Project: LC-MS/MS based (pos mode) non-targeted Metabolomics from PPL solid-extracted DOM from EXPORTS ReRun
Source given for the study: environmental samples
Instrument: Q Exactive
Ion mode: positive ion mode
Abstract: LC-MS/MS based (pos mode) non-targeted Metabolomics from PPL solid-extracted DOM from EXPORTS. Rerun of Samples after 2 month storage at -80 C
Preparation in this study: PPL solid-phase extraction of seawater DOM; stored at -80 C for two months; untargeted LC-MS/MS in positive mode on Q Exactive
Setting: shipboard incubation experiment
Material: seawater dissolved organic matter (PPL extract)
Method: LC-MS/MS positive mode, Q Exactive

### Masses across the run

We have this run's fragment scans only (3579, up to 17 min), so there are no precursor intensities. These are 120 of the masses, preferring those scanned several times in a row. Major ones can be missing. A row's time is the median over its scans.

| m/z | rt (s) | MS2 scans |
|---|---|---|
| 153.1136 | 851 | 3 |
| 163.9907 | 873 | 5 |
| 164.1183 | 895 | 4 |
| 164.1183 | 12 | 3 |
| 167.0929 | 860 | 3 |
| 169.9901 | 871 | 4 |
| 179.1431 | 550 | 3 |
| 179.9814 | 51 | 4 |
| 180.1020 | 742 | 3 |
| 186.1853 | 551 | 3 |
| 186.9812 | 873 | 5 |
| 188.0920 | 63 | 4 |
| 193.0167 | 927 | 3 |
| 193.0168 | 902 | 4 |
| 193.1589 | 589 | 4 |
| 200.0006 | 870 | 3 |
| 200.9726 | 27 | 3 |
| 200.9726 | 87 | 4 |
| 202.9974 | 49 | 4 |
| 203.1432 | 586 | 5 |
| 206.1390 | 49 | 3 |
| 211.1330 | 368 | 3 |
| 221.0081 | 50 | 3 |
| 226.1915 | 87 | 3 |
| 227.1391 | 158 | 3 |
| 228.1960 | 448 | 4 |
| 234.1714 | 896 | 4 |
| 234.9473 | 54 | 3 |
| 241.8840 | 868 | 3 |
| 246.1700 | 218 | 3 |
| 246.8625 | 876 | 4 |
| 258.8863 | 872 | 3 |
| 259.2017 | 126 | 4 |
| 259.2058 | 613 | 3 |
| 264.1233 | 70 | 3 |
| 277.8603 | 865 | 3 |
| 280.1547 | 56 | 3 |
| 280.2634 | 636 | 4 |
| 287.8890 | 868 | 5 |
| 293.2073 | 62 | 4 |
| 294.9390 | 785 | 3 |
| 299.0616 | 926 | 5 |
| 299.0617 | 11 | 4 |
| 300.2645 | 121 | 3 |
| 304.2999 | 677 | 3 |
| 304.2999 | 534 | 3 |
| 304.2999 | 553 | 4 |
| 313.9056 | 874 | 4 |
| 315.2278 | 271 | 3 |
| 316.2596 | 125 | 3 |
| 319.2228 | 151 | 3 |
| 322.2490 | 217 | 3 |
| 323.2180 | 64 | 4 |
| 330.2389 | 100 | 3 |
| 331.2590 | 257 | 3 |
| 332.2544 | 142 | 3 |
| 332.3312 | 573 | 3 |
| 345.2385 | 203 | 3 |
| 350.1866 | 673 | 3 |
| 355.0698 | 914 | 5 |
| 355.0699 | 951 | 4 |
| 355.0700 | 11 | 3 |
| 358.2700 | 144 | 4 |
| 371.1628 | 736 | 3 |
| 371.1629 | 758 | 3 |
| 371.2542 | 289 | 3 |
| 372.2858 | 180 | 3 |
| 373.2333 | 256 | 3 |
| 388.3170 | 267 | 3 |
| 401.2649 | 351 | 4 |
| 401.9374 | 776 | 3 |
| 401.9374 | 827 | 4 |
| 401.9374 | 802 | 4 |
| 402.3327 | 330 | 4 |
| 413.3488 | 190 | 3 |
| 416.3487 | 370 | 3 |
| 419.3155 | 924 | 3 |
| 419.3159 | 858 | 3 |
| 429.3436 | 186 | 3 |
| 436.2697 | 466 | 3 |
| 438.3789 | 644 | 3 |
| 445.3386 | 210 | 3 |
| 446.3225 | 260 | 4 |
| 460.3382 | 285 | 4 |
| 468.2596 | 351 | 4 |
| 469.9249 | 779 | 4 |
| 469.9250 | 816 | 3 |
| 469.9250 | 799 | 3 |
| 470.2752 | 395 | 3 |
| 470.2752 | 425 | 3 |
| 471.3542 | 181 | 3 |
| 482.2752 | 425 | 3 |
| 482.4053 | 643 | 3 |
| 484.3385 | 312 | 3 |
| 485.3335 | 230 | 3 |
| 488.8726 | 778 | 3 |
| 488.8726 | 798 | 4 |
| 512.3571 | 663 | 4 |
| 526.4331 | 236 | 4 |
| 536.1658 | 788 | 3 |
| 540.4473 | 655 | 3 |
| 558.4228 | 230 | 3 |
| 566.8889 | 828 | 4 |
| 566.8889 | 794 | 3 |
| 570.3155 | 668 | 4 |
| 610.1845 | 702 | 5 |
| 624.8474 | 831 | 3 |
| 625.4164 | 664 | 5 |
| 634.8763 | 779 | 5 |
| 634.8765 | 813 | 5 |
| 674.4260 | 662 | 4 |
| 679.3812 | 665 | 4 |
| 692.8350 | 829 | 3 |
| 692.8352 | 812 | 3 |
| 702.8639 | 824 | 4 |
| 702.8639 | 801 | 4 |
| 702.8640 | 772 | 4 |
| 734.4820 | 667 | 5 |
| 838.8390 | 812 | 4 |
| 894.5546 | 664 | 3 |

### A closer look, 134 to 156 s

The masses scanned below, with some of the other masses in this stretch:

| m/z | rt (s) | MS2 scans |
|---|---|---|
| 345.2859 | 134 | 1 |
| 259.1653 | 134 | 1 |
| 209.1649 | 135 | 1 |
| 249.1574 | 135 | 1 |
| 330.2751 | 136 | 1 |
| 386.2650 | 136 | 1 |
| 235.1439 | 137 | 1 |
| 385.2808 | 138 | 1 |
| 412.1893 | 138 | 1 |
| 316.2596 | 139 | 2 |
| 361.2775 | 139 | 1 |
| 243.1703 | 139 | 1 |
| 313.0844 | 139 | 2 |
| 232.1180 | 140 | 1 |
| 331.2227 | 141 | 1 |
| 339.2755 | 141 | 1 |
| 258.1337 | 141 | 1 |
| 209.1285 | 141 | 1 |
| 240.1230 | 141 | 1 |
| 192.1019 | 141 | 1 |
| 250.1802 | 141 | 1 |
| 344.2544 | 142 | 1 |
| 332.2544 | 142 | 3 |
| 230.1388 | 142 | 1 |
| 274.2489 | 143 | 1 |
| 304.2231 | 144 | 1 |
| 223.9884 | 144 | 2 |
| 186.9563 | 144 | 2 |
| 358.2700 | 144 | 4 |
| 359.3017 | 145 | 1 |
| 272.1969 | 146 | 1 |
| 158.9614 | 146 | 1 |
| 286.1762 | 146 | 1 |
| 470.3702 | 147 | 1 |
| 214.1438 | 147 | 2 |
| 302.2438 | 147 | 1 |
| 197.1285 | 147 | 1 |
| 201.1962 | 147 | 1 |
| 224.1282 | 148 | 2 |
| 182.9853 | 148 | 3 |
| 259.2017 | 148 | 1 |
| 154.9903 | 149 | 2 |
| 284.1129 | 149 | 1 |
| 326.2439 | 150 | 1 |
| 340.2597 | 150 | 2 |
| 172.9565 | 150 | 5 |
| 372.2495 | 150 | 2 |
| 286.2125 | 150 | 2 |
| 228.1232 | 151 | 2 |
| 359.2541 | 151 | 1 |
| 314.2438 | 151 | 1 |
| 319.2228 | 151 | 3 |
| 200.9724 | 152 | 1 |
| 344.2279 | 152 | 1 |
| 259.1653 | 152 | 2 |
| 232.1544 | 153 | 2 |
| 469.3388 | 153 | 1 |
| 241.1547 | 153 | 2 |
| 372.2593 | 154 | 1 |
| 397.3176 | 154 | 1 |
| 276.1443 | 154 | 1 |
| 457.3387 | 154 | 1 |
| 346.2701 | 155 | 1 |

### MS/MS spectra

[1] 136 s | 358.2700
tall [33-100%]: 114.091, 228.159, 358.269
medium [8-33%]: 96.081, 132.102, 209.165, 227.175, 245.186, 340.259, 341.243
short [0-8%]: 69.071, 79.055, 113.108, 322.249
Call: [M+H]+ of C18H35N3O4, probably 6-[6-(6-aminohexanoylamino)hexanoylamino]hexanoic acid, NCCCCCC(=O)NCCCCCC(=O)NCCCCCC(=O)O. Confidence 0.71.
Annotated peaks: 358.269: C18H36N3O4+ precursor; 245.186: C12H25N2O3+ from *NCCCCCC(=O)NCCCCCC(=O)O; 228.159: C12H22NO3+ from *CCCCCC(=O)NCCCCCC(=O)O; 227.175: C12H23N2O2+ from *C(=O)CCCCCNC(=O)CCCCCN; 209.165: C12H21N2O+; 132.102: C6H14NO2+ from *NCCCCCC(=O)O; 114.091: C6H12NO+ from *C(=O)CCCCCN; 113.108: C6H13N2+; 96.081: C6H10N+; 69.071: C5H9+
Ranked candidates for C18H35N3O4 [M+H]+: 6-[6-(6-aminohexanoylamino)hexanoylamino]hexanoic acid, NCCCCCC(=O)NCCCCCC(=O)NCCCCCC(=O)O 0.71; something else 0.29

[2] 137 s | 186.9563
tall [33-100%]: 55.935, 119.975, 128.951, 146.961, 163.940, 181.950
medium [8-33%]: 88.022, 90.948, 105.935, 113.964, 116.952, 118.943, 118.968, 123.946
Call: Likely inorganic or metal-containing ion. Confidence 0.80.

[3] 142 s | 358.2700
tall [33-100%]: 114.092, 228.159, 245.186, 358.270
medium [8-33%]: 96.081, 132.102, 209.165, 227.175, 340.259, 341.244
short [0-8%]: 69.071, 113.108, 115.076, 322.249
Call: [M+H]+ of C18H35N3O4, probably 6-[6-(6-aminohexanoylamino)hexanoylamino]hexanoic acid, NCCCCCC(=O)NCCCCCC(=O)NCCCCCC(=O)O. Confidence 0.71.
Annotated peaks: 358.270: C18H36N3O4+ precursor; 341.244: C18H33N2O4+ (NH3 lost); 340.259: C18H34N3O3+ (H2O lost); 322.249: C18H32N3O2+ (2 H2O lost); 245.186: C12H25N2O3+ from *NCCCCCC(=O)NCCCCCC(=O)O; 228.159: C12H22NO3+ from *CCCCCC(=O)NCCCCCC(=O)O; 227.175: C12H23N2O2+ from *C(=O)CCCCCNC(=O)CCCCCN; 209.165: C12H21N2O+; 132.102: C6H14NO2+ from *NCCCCCC(=O)O; 114.092: C6H12NO+ from *C(=O)CCCCCN; 113.108: C6H13N2+; 96.081: C6H10N+; 69.071: C5H9+
Ranked candidates for C18H35N3O4 [M+H]+: 6-[6-(6-aminohexanoylamino)hexanoylamino]hexanoic acid, NCCCCCC(=O)NCCCCCC(=O)NCCCCCC(=O)O 0.71; something else 0.29

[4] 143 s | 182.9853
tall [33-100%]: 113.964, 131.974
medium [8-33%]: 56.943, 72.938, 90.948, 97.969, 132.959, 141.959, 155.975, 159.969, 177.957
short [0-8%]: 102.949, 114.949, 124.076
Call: Likely inorganic or metal-containing ion. Confidence 0.80.

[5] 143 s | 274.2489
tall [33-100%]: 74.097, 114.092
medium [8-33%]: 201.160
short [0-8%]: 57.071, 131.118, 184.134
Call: Formula candidates: C14H32N3O2+ 0.79. If right, neutral C14H31N3O2, [M+H]+. Under C14H32N3O2+: peaks explained: 201.160 C10H21N2O2+, 131.118 C6H15N2O+, 114.092 C6H12NO+, 74.097 C4H12N+.

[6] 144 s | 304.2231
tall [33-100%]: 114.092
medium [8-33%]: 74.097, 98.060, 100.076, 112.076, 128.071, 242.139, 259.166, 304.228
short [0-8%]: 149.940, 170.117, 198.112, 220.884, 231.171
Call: Ion formula C14H30N3O4+; adduct and structure open. Another ion of the same compound would help confirm this. Confidence 0.94.
Annotated peaks: 259.166: C12H23N2O4+ (C2H7N lost); 231.171: C11H23N2O3+ (C3H7NO lost); 170.117: C9H16NO2+; 128.071: C6H10NO2+; 114.092: C6H12NO+; 112.076: C6H10NO+; 100.076: C5H10NO+; 98.060: C5H8NO+; 74.097: C4H12N+

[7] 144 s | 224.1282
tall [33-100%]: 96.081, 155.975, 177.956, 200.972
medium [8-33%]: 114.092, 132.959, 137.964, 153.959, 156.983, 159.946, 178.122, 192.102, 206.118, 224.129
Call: Ion formula probably C12H18NO3+. Much of the strong signal is not assigned to this ion.

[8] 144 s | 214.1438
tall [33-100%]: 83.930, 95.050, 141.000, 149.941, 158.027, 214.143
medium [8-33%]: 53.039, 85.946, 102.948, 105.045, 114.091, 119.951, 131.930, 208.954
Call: Ion formula probably C11H20NO3+. Much of the strong signal is not assigned to this ion.

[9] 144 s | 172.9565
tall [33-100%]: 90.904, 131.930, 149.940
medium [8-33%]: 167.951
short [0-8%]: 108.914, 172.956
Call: Likely inorganic or metal-containing ion. Confidence 0.80.

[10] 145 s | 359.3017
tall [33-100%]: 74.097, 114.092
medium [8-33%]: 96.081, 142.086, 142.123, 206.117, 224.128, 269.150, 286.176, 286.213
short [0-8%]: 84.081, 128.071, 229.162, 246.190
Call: Formula candidates: C18H39N4O3+ 0.27. Fragments with one fitting formula: 142.123 C8H16NO+, 142.086 C7H12NO2+, 128.071 C6H10NO2+, 114.092 C6H12NO+, 96.081 C6H10N+, 84.081 C5H10N+, 74.097 C4H12N+.

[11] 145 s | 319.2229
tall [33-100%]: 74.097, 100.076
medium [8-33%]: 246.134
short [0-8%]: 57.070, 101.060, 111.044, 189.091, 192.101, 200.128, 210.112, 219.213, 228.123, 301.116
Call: C15H31N2O5+; most likely C15H27NO5 as [M+NH4]+. No structure assigned. This scan alone may not settle the call. Confidence 0.75.
Annotated peaks: 246.134: C11H20NO5+ (C4H11N lost); 100.076: C5H10NO+; 74.097: C4H12N+; 57.070: C4H9+

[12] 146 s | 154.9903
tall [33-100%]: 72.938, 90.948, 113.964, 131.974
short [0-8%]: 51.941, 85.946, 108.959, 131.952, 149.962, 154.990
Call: Likely inorganic or metal-containing ion. Confidence 0.80.

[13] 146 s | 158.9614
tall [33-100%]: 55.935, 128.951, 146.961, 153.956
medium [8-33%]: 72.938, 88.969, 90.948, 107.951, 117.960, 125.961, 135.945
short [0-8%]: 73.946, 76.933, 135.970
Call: Likely salt cluster ion. Confidence 0.80.

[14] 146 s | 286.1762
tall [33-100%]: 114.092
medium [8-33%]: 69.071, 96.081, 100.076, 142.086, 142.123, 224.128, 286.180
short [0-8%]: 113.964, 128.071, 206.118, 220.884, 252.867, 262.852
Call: Ion formula C13H24N3O4+; adduct and structure open. Confidence 0.98.
Annotated peaks: 286.180: C13H24N3O4+ precursor; 224.128: C12H18NO3+ (CH6N2O lost); 206.118: C12H16NO2+; 142.123: C8H16NO+; 142.086: C7H12NO2+; 128.071: C6H10NO2+; 114.092: C6H12NO+; 100.076: C5H10NO+; 96.081: C6H10N+; 69.071: C5H9+

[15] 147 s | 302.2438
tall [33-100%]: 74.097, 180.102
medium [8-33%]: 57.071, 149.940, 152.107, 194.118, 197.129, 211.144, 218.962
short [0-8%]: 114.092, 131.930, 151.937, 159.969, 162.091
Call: Fragments with one fitting formula: 152.107 C9H14NO+, 74.097 C4H12N+.

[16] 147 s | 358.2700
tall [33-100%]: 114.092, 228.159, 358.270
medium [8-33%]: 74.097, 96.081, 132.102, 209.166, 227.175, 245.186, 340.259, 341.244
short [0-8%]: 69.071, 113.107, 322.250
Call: [M+H]+ of C18H35N3O4, probably 6-[6-(6-aminohexanoylamino)hexanoylamino]hexanoic acid, NCCCCCC(=O)NCCCCCC(=O)NCCCCCC(=O)O. Confidence 0.70.
Annotated peaks: 358.270: C18H36N3O4+ precursor; 341.244: C18H33N2O4+ (NH3 lost); 322.250: C18H32N3O2+ (2 H2O lost); 245.186: C12H25N2O3+ from *NCCCCCC(=O)NCCCCCC(=O)O; 228.159: C12H22NO3+ from *CCCCCC(=O)NCCCCCC(=O)O; 227.175: C12H23N2O2+ from *C(=O)CCCCCNC(=O)CCCCCN; 209.166: C12H21N2O+; 132.102: C6H14NO2+ from *NCCCCCC(=O)O; 114.092: C6H12NO+ from *C(=O)CCCCCN; 113.107: C6H13N2+; 96.081: C6H10N+; 74.097: C4H12N+ from *CCCCN; 69.071: C5H9+
Ranked candidates for C18H35N3O4 [M+H]+: 6-[6-(6-aminohexanoylamino)hexanoylamino]hexanoic acid, NCCCCCC(=O)NCCCCCC(=O)NCCCCCC(=O)O 0.70; something else 0.30

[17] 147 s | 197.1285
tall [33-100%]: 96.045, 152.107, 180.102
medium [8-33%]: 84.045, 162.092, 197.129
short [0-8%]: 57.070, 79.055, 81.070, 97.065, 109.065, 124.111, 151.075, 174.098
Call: Ion formula C10H17N2O2+; adduct and structure open. Confidence 1.00.
Annotated peaks: 197.129: C10H17N2O2+ precursor; 180.102: C10H14NO2+ (NH3 lost); 162.092: C10H12NO+ (H2O + NH3 lost); 152.107: C9H14NO+ (CH3NO lost); 151.075: C9H11O2+ (CH6N2 lost); 124.111: C8H14N+ (C2H3NO2 lost); 109.065: C7H9O+ (C3H8N2O lost); 97.065: C6H9O+; 96.045: C5H6NO+; 84.045: C4H6NO+; 81.070: C6H9+; 79.055: C6H7+; 57.070: C4H9+

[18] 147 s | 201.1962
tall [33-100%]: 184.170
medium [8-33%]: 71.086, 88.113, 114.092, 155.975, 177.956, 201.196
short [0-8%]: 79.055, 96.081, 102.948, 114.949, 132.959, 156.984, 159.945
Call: C11H25N2O+; most likely C11H24N2O as [M+H]+. No structure assigned. Confidence 0.98.
Annotated peaks: 201.196: C11H25N2O+ precursor; 184.170: C11H22NO+ (NH3 lost); 114.092: C6H12NO+ (C5H13N lost); 88.113: C5H14N+; 71.086: C5H11+
Ranked candidates for C11H24N2O [M+H]+: 6-amino-N-(2-methylbutyl)hexanamide, CCC(C)CNC(=O)CCCCCN 0.23; 6-amino-N-(3-methylbutyl)hexanamide, CC(C)CCNC(=O)CCCCCN 0.08; something else 0.69

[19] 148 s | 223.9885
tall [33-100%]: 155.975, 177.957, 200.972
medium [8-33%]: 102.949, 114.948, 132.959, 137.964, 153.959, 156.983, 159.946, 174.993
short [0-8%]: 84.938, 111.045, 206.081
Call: Likely inorganic or metal-containing ion. Confidence 0.80.

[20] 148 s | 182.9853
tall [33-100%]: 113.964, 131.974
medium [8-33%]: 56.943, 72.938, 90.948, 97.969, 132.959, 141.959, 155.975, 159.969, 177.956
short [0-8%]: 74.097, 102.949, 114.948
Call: Likely inorganic or metal-containing ion. Confidence 0.80.

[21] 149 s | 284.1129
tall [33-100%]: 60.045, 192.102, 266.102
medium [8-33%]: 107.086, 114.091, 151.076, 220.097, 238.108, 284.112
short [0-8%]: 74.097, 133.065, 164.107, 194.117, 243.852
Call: C13H18NO6+; most likely C13H17NO6 as [M+H]+. No structure assigned. Confidence 0.87.
Annotated peaks: 284.112: C13H18NO6+ precursor; 266.102: C13H16NO5+ (H2O lost); 238.108: C12H16NO4+ (CH2O2 lost); 220.097: C12H14NO3+ (CH2O2 + H2O lost); 194.117: C11H16NO2+ (C2H2O4 lost); 192.102: C11H14NO2+ (C2H4O4 lost); 164.107: C10H14NO+; 151.076: C9H11O2+; 133.065: C9H9O+; 114.091: C6H12NO+; 107.086: C8H11+; 74.097: C4H12N+; 60.045: C2H6NO+

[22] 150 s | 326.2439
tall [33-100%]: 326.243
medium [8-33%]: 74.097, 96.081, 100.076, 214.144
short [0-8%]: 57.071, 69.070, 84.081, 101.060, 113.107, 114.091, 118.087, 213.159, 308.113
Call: Ion formula C17H32N3O3+; adduct and structure open. Confidence 0.91.
Annotated peaks: 326.243: C17H32N3O3+ precursor; 214.144: C11H20NO3+; 213.159: C11H21N2O2+; 118.087: C5H12NO2+; 114.091: C6H12NO+; 113.107: C6H13N2+; 101.060: C5H9O2+; 100.076: C5H10NO+; 96.081: C6H10N+; 84.081: C5H10N+; 74.097: C4H12N+; 69.070: C5H9+; 57.071: C4H9+

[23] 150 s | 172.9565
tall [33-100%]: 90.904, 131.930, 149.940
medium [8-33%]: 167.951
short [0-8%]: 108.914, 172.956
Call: Likely inorganic or metal-containing ion. Confidence 0.80.

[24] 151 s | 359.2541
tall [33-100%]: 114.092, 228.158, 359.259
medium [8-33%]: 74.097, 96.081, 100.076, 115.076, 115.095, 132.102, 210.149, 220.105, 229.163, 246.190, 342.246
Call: Fragments with one fitting formula: 132.102 C6H14NO2+, 115.076 C6H11O2+, 114.092 C6H12NO+, 100.076 C5H10NO+, 96.081 C6H10N+.

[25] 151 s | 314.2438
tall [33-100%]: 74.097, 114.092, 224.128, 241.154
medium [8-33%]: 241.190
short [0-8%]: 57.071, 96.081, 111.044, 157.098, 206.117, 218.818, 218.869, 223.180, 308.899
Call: Ion formula probably C16H32N3O3+. Confidence 0.55.
Annotated peaks: 157.098: C7H13N2O2+; 114.092: C6H12NO+; 74.097: C4H12N+; 57.071: C4H9+

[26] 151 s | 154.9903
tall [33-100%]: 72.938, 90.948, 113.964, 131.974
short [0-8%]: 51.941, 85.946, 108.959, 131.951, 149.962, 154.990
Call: Likely inorganic or metal-containing ion. Confidence 0.80.

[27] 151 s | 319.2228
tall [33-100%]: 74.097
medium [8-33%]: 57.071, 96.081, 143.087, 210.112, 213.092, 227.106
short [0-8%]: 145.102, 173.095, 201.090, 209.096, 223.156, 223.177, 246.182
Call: C15H31N2O5+; most likely C15H27NO5 as [M+NH4]+. No structure assigned. This scan alone may not settle the call. Confidence 0.75.
Annotated peaks: 145.102: C11H13+; 143.087: C11H11+; 96.081: C6H10N+; 74.097: C4H12N+; 57.071: C4H9+

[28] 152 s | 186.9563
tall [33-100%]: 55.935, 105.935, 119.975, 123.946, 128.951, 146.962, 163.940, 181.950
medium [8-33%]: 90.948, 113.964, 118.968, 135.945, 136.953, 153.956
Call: Likely inorganic or metal-containing ion. Confidence 0.80.

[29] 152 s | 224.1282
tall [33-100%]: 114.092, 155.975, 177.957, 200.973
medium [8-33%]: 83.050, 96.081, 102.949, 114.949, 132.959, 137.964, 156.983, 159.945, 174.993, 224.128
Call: Ion formula probably C12H18NO3+. This scan alone may not settle the call. Much of the strong signal is not assigned to this ion.

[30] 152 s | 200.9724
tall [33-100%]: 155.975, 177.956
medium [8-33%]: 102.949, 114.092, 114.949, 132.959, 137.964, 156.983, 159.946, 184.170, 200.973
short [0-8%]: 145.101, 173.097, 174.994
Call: Likely inorganic or metal-containing ion. Confidence 0.80.

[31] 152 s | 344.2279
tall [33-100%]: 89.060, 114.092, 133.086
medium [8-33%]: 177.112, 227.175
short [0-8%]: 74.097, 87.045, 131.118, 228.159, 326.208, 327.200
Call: Ion formula C14H34NO8+; adduct and structure open. Confidence 1.00.
Annotated peaks: 228.159: C12H22NO3+; 177.112: C8H17O4+; 133.086: C6H13O3+; 89.060: C4H9O2+

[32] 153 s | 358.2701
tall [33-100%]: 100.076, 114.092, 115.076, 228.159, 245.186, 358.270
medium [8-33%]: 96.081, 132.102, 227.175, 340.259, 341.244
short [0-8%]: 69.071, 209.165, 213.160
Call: [M+H]+ of C18H35N3O4; best candidate, uncertain: 6-[6-(6-aminohexanoylamino)hexanoylamino]hexanoic acid, NCCCCCC(=O)NCCCCCC(=O)NCCCCCC(=O)O. Confidence 0.69.
Annotated peaks: 358.270: C18H36N3O4+ precursor; 341.244: C18H33N2O4+ (NH3 lost); 340.259: C18H34N3O3+ (H2O lost); 245.186: C12H25N2O3+; 228.159: C12H22NO3+; 227.175: C12H23N2O2+; 213.160: C11H21N2O2+; 209.165: C12H21N2O+; 132.102: C6H14NO2+; 115.076: C6H11O2+; 114.092: C6H12NO+; 100.076: C5H10NO+; 96.081: C6H10N+; 69.071: C5H9+
Ranked candidates for C18H35N3O4 [M+H]+: 6-[6-(6-aminohexanoylamino)hexanoylamino]hexanoic acid, NCCCCCC(=O)NCCCCCC(=O)NCCCCCC(=O)O 0.69; something else 0.31

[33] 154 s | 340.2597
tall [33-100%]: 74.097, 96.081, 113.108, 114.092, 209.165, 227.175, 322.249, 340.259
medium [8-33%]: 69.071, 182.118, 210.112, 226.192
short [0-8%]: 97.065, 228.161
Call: [M+H]+ of C18H33N3O3, probably O=C1CCCCCNC(=O)CCCCCNC(=O)CCCCCN1. Confidence 0.73.
Annotated peaks: 340.259: C18H34N3O3+ precursor; 228.161: C12H22NO3+; 227.175: C12H23N2O2+; 226.192: C12H24N3O+; 210.112: C11H16NO3+; 209.165: C12H21N2O+; 182.118: C10H16NO2+; 114.092: C6H12NO+; 113.108: C6H13N2+; 97.065: C6H9O+; 96.081: C6H10N+; 74.097: C4H12N+; 69.071: C5H9+
Ranked candidates for C18H33N3O3 [M+H]+: O=C1CCCCCNC(=O)CCCCCNC(=O)CCCCCN1 0.73; something else 0.27

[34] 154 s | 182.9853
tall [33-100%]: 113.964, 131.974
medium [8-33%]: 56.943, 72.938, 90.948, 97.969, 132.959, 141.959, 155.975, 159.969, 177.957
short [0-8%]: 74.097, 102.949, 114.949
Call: Likely inorganic or metal-containing ion. Confidence 0.80.

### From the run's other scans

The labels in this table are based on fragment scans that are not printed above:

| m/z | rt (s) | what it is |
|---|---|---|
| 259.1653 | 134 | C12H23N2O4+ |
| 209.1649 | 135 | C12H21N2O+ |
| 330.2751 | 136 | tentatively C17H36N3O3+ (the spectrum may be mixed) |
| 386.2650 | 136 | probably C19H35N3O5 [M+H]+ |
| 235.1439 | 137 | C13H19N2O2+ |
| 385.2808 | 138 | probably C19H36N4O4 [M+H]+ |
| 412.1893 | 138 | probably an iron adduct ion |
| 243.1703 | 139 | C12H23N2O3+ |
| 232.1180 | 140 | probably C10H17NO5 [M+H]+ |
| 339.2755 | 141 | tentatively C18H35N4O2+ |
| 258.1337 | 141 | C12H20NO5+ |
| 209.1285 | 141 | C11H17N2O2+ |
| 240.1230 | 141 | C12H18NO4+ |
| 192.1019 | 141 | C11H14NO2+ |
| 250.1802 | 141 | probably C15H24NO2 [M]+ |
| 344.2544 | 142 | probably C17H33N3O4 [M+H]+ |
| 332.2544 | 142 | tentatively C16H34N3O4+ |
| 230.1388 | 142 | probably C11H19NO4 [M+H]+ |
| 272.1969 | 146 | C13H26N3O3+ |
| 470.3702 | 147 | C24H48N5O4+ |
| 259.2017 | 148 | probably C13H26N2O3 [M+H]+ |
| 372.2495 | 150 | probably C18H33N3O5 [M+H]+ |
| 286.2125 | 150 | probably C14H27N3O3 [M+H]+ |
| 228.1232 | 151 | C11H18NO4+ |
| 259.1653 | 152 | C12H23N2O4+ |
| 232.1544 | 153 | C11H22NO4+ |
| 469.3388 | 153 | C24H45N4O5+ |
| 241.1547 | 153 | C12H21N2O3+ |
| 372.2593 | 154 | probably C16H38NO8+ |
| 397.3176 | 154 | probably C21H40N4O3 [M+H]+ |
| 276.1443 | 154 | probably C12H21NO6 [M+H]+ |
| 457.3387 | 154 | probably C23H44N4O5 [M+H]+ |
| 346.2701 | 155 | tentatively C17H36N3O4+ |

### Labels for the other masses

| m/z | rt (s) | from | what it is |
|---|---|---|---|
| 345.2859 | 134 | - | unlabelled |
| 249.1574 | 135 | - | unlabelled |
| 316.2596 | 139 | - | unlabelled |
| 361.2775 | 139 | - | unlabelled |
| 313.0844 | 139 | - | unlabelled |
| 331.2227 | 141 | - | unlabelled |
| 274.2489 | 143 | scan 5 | unlabelled |
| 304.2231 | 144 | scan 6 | probably C14H30N3O4+ |
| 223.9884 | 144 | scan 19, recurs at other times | probably an inorganic or metal-containing ion (perhaps background, or a peak's tail) |
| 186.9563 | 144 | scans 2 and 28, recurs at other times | probably an inorganic or metal-containing ion (perhaps background, or a peak's tail) |
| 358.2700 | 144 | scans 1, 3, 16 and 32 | likely 6-[6-(6-aminohexanoylamino)hexanoylamino]hexanoic acid, C18H35N3O4 [M+H]+, usually a lab contaminant |
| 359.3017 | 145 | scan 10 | unlabelled |
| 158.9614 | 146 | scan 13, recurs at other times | probably a salt cluster ion (perhaps background, or a peak's tail) |
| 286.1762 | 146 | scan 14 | C13H24N3O4+ |
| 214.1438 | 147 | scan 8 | tentatively C11H20NO3+ (the spectrum may be mixed) |
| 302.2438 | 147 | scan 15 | unlabelled |
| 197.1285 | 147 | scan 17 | C10H17N2O2+ |
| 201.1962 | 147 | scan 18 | probably C11H24N2O [M+H]+ |
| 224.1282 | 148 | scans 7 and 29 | tentatively C12H18NO3+ (the spectrum may be mixed) |
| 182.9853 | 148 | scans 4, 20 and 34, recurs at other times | probably an inorganic or metal-containing ion (perhaps background, or a peak's tail) |
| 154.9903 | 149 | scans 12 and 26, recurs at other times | probably an inorganic or metal-containing ion (perhaps background, or a peak's tail) |
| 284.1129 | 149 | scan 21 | probably C13H17NO6 [M+H]+ |
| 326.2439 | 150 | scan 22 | C17H32N3O3+ |
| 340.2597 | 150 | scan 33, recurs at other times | likely O=C1CCCCCNC(=O)CCCCCNC(=O)CCCCCN1, C18H33N3O3 [M+H]+, usually a lab contaminant (perhaps background, or a peak's tail) |
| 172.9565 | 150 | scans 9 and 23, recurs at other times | probably an inorganic or metal-containing ion (perhaps background, or a peak's tail) |
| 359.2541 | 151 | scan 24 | unlabelled |
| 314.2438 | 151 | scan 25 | tentatively C16H32N3O3+ |
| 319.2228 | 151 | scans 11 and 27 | probably C15H27NO5 [M+NH4]+ |
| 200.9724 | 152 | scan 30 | probably an inorganic or metal-containing ion |
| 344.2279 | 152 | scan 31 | C14H34NO8+ |